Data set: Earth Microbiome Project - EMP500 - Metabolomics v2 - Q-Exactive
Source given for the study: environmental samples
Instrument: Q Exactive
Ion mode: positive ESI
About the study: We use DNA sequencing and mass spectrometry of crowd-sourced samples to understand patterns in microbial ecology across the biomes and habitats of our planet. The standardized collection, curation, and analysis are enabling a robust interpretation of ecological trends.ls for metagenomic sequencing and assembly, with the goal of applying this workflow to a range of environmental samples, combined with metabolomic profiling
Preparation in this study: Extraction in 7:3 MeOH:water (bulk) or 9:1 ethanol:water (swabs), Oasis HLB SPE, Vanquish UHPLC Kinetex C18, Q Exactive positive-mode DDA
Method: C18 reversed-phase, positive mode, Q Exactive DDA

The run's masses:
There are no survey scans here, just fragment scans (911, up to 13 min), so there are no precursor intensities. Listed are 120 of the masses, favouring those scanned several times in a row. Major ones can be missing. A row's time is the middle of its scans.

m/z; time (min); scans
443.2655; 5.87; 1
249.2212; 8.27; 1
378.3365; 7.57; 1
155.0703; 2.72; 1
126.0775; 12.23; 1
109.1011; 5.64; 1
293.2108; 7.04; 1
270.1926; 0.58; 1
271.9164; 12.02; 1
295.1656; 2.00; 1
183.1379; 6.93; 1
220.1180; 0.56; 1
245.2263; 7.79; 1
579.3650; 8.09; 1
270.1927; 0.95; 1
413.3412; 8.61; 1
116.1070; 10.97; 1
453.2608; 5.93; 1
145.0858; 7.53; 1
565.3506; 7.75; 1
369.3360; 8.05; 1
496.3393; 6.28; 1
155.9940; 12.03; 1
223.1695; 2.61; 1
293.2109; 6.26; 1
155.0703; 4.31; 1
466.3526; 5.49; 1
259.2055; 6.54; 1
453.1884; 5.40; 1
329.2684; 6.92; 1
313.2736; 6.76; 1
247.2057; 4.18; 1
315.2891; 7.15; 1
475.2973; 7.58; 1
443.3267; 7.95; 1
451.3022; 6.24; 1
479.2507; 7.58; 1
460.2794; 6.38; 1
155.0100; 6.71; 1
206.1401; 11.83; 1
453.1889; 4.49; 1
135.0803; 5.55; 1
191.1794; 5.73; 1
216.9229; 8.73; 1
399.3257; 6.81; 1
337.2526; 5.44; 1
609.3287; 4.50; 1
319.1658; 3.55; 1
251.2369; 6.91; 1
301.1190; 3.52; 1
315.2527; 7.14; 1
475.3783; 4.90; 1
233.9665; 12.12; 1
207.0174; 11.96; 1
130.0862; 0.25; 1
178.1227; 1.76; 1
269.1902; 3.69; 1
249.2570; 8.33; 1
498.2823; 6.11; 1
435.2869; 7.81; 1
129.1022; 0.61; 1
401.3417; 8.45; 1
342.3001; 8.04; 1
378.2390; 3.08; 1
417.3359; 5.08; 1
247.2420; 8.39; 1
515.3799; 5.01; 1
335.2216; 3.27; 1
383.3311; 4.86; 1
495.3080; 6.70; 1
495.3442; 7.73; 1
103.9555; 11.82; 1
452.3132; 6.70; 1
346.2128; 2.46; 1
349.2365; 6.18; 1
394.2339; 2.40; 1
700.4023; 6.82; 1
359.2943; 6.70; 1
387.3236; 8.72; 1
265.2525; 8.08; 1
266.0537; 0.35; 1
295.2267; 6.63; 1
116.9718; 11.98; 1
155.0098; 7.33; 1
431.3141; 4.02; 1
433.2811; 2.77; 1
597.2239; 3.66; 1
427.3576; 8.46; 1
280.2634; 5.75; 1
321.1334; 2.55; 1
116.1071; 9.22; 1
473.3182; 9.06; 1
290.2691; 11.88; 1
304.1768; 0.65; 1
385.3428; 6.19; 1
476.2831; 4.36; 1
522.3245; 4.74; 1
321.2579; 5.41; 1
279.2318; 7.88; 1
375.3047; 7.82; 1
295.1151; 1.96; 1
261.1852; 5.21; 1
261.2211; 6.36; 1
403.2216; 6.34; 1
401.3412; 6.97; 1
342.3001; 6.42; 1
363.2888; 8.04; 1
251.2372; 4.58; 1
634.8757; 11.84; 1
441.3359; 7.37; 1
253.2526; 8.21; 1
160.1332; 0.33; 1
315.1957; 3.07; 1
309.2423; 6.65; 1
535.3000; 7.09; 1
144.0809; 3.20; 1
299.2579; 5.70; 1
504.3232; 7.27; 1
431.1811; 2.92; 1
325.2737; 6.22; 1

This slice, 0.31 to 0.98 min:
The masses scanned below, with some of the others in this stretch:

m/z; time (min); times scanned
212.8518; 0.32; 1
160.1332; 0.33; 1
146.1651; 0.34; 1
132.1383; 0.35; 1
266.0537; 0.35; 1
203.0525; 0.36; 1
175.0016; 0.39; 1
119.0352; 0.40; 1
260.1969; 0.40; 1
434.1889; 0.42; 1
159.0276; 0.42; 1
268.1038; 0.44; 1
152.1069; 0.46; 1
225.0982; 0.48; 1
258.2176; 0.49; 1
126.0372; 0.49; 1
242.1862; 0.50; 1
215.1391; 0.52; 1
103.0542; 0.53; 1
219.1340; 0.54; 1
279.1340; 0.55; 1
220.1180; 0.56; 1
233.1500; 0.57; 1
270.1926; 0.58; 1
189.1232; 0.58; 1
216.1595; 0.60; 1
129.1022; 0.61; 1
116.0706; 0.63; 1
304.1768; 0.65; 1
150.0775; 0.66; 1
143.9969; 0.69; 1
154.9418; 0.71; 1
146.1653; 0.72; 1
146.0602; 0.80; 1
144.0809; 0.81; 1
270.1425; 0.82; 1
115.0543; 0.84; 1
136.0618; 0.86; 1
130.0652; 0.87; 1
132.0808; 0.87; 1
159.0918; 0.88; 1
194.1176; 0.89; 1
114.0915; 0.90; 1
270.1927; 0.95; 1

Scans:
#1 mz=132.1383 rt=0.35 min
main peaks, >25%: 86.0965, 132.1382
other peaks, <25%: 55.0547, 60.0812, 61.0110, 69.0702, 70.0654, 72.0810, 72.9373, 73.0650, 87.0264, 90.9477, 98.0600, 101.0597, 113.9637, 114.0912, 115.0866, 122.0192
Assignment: Ion C7H18NO+, likely [M+H]+ of C7H17NO; structure open. Confidence 0.88.
Peak assignments:
55.0547 = C4H7+
60.0812 = C3H10N+
69.0702 = C5H9+
70.0654 = C4H8N+
72.0810 = C4H10N+
73.0650 = C4H9O+
86.0965 = C5H12N+
132.1382 = C7H18NO+ (precursor)

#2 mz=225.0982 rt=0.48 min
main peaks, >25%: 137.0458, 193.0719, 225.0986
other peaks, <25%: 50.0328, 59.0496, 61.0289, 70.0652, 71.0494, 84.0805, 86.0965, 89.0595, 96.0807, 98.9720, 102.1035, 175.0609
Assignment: Ion C9H13N4O3+, likely [M+H]+ of C9H12N4O3; structure open. Confidence 0.97.
Peak assignments:
59.0496 = C3H7O+
70.0652 = C4H8N+
71.0494 = C4H7O+
137.0458 = C5H5N4O+
175.0609 = C8H7N4O+
193.0719 = C8H9N4O2+
225.0986 = C9H13N4O3+ (precursor)

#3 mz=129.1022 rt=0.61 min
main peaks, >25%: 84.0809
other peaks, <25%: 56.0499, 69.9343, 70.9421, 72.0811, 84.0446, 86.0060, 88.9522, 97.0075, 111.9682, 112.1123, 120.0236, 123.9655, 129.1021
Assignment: Ion formula C6H13N2O+; adduct and structure open. Possibly formed in the source. Confidence 0.99.
Peak assignments:
72.0811 = C4H10N+
84.0446 = C4H6NO+
84.0809 = C5H10N+
129.1021 = C6H13N2O+ (precursor)

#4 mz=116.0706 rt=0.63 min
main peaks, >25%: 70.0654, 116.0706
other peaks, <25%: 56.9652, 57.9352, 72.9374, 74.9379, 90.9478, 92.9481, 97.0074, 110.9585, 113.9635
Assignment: Likely Proline, O=C(O)C1CCCN1 (C5H9NO2, [M+H]+). Confidence 0.76. Class: Carboxylic acids and derivatives. This scan alone may not settle the call.
Structure candidates for C5H9NO2 [M+H]+, most likely first:
Proline, O=C(O)C1CCCN1 (76%)
none of these (24%)
Peak assignments:
70.0654 = C4H8N+ pyrrolinium (proline/pyrrolidine immonium)
116.0706 = C5H10NO2+ (precursor)

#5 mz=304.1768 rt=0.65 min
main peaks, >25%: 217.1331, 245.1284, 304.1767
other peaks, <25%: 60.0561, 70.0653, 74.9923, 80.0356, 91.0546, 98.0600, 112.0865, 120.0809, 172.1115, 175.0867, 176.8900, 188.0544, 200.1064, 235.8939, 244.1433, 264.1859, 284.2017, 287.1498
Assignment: Likely N=C(N)NCCCC1NC(=O)C(Cc2ccccc2)NC1=O or a close isomer (C15H21N5O2, [M+H]+). Confidence 0.74. Class: Carboxylic acids and derivatives.
Peak assignments:
91.0546 = C7H7+
98.0600 = C5H8NO+
175.0867 = C10H11N2O+
217.1331 = C13H17N2O+
245.1284 = C14H17N2O2+
287.1498 = C15H19N4O2+
304.1767 = C15H22N5O2+ (precursor)

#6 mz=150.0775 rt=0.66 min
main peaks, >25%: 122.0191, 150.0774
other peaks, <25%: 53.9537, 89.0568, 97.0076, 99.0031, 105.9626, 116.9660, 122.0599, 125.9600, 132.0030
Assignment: Best ion formula, uncertain: C6H8N5+. Possibly formed in the source.

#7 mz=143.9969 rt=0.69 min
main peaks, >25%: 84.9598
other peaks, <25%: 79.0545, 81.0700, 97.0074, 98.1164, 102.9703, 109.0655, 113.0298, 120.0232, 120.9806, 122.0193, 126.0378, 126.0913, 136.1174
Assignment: Likely inorganic or metal-containing ion. Confidence 0.80.

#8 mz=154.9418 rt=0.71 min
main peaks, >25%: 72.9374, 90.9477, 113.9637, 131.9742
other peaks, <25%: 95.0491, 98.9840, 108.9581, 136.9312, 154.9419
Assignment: Likely inorganic or metal-containing ion. Confidence 0.80.

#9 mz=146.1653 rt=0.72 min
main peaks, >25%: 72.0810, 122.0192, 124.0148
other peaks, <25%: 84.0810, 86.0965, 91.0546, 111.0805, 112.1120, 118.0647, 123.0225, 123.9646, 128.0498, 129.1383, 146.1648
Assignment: [M+H]+ of C7H19N3; best candidate, uncertain: spermidine, NCCCCNCCCN.

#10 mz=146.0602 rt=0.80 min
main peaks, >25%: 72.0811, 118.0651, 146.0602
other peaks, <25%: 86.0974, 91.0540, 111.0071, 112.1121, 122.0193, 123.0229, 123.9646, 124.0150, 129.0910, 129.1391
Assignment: Ion formula C9H8NO+; adduct and structure open. This scan alone may not settle the call.

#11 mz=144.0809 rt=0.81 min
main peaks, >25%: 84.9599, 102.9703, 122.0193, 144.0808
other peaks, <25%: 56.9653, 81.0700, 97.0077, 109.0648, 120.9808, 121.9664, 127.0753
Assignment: Best ion formula, uncertain: C10H10N+. This scan alone may not settle the call. Some main peaks are unassigned, so the spectrum may be mixed.

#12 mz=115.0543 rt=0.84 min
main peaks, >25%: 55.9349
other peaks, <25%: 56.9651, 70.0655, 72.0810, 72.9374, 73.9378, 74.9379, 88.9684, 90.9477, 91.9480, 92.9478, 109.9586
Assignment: Likely inorganic or metal-containing ion. Confidence 0.80.

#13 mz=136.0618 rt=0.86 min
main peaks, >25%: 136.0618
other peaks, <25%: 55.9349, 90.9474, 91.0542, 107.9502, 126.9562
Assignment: Best ion formula, uncertain: C5H6N5+.

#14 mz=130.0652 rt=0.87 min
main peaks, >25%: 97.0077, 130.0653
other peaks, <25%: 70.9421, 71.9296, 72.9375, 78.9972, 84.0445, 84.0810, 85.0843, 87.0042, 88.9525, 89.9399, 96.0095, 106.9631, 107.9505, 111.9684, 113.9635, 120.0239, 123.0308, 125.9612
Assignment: Best ion formula, uncertain: C9H8N+. Some main peaks are unassigned, so the spectrum may be mixed.

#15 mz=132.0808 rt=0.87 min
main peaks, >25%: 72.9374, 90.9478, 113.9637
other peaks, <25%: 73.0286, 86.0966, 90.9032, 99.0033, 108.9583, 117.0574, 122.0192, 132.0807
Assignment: Best ion formula, uncertain: C9H10N+. Some main peaks are unassigned, so the spectrum may be mixed.

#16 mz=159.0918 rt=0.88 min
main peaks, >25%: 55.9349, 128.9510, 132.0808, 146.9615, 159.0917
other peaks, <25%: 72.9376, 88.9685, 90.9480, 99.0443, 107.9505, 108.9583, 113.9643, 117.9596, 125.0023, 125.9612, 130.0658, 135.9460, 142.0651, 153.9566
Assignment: Likely inorganic or metal-containing ion. Confidence 0.80.

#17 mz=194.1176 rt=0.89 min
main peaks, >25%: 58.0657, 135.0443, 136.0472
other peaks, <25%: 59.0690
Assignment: Ion C11H16NO2+, likely [M+H]+ of C11H15NO2; structure open. Some main peaks are unassigned, so the spectrum may be mixed.

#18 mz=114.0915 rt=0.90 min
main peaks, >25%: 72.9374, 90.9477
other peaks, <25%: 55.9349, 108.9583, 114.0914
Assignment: Best ion formula, uncertain: C6H12NO+. Some main peaks are unassigned, so the spectrum may be mixed.

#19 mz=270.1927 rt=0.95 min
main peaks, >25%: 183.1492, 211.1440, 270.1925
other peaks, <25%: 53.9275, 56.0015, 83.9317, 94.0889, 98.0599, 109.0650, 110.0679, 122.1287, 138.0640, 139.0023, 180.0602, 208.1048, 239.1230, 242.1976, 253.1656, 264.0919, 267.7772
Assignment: Best ion formula, uncertain: C12H24N5O2+. Confidence 0.81. Class: Carboxylic acids and derivatives. This scan alone may not settle the call.
Structure candidates, most likely first:
cyclo(L-Leu-Arg), CC(C)CC1NC(=O)C(CCCNC(=N)N)NC1=O as [M+H]+ (6%)
CCC(C)C(NC(=O)C(N)CCCN=C(N)N)C(=O)O as [M+H-H2O]+ (4%)
none of these (90%)
Peak assignments:
98.0599 = C5H8NO+
109.0650 = C7H9O+
183.1492 = C10H19N2O+
211.1440 = C11H19N2O2+
242.1976 = C11H24N5O+
253.1656 = C12H21N4O2+
270.1925 = C12H24N5O2+ (precursor)

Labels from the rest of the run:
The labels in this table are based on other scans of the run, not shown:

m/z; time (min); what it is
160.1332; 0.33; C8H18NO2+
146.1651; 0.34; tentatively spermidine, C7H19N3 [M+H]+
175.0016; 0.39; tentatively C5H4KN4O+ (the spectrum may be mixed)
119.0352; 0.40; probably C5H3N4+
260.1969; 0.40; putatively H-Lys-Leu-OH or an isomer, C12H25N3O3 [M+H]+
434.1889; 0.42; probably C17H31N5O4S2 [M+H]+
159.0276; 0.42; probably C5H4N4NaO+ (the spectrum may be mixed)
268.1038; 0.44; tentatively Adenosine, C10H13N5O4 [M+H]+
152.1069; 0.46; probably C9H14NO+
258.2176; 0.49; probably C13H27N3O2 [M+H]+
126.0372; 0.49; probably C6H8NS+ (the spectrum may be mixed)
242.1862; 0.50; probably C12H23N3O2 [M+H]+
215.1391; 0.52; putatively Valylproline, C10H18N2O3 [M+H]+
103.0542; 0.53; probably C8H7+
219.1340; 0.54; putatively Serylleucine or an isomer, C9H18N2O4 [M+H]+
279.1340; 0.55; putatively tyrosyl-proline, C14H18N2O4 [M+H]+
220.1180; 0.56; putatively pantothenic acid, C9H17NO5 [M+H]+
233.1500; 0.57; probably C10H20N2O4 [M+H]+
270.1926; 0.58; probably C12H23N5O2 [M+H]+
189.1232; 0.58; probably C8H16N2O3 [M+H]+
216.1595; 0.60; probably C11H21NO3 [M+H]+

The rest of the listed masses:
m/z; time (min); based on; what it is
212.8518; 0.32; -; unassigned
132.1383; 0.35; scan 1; probably C7H17NO [M+H]+
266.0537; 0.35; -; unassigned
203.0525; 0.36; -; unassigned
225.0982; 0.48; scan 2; probably C9H12N4O3 [M+H]+
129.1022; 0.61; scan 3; C6H13N2O+
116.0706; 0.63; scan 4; likely Proline, C5H9NO2 [M+H]+
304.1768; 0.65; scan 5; likely N=C(N)NCCCC1NC(=O)C(Cc2ccccc2)NC1=O or an isomer, C15H21N5O2 [M+H]+
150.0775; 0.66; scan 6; tentatively C6H8N5+
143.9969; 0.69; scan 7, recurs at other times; probably an inorganic or metal-containing ion (perhaps background, or a peak's tail)
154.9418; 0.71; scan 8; probably an inorganic or metal-containing ion
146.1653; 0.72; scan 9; tentatively spermidine, C7H19N3 [M+H]+
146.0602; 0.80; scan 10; probably C9H8NO+
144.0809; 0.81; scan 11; tentatively C10H10N+ (the spectrum may be mixed)
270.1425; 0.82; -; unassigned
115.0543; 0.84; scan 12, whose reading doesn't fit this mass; unassigned
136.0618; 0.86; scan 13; tentatively C5H6N5+
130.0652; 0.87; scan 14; tentatively C9H8N+ (the spectrum may be mixed)
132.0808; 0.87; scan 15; tentatively C9H10N+ (the spectrum may be mixed)
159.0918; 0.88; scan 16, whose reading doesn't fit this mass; unassigned
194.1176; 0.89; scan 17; probably C11H15NO2 [M+H]+ (the spectrum may be mixed)
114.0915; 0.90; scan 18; tentatively C6H12NO+ (the spectrum may be mixed)
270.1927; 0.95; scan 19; tentatively C12H24N5O2+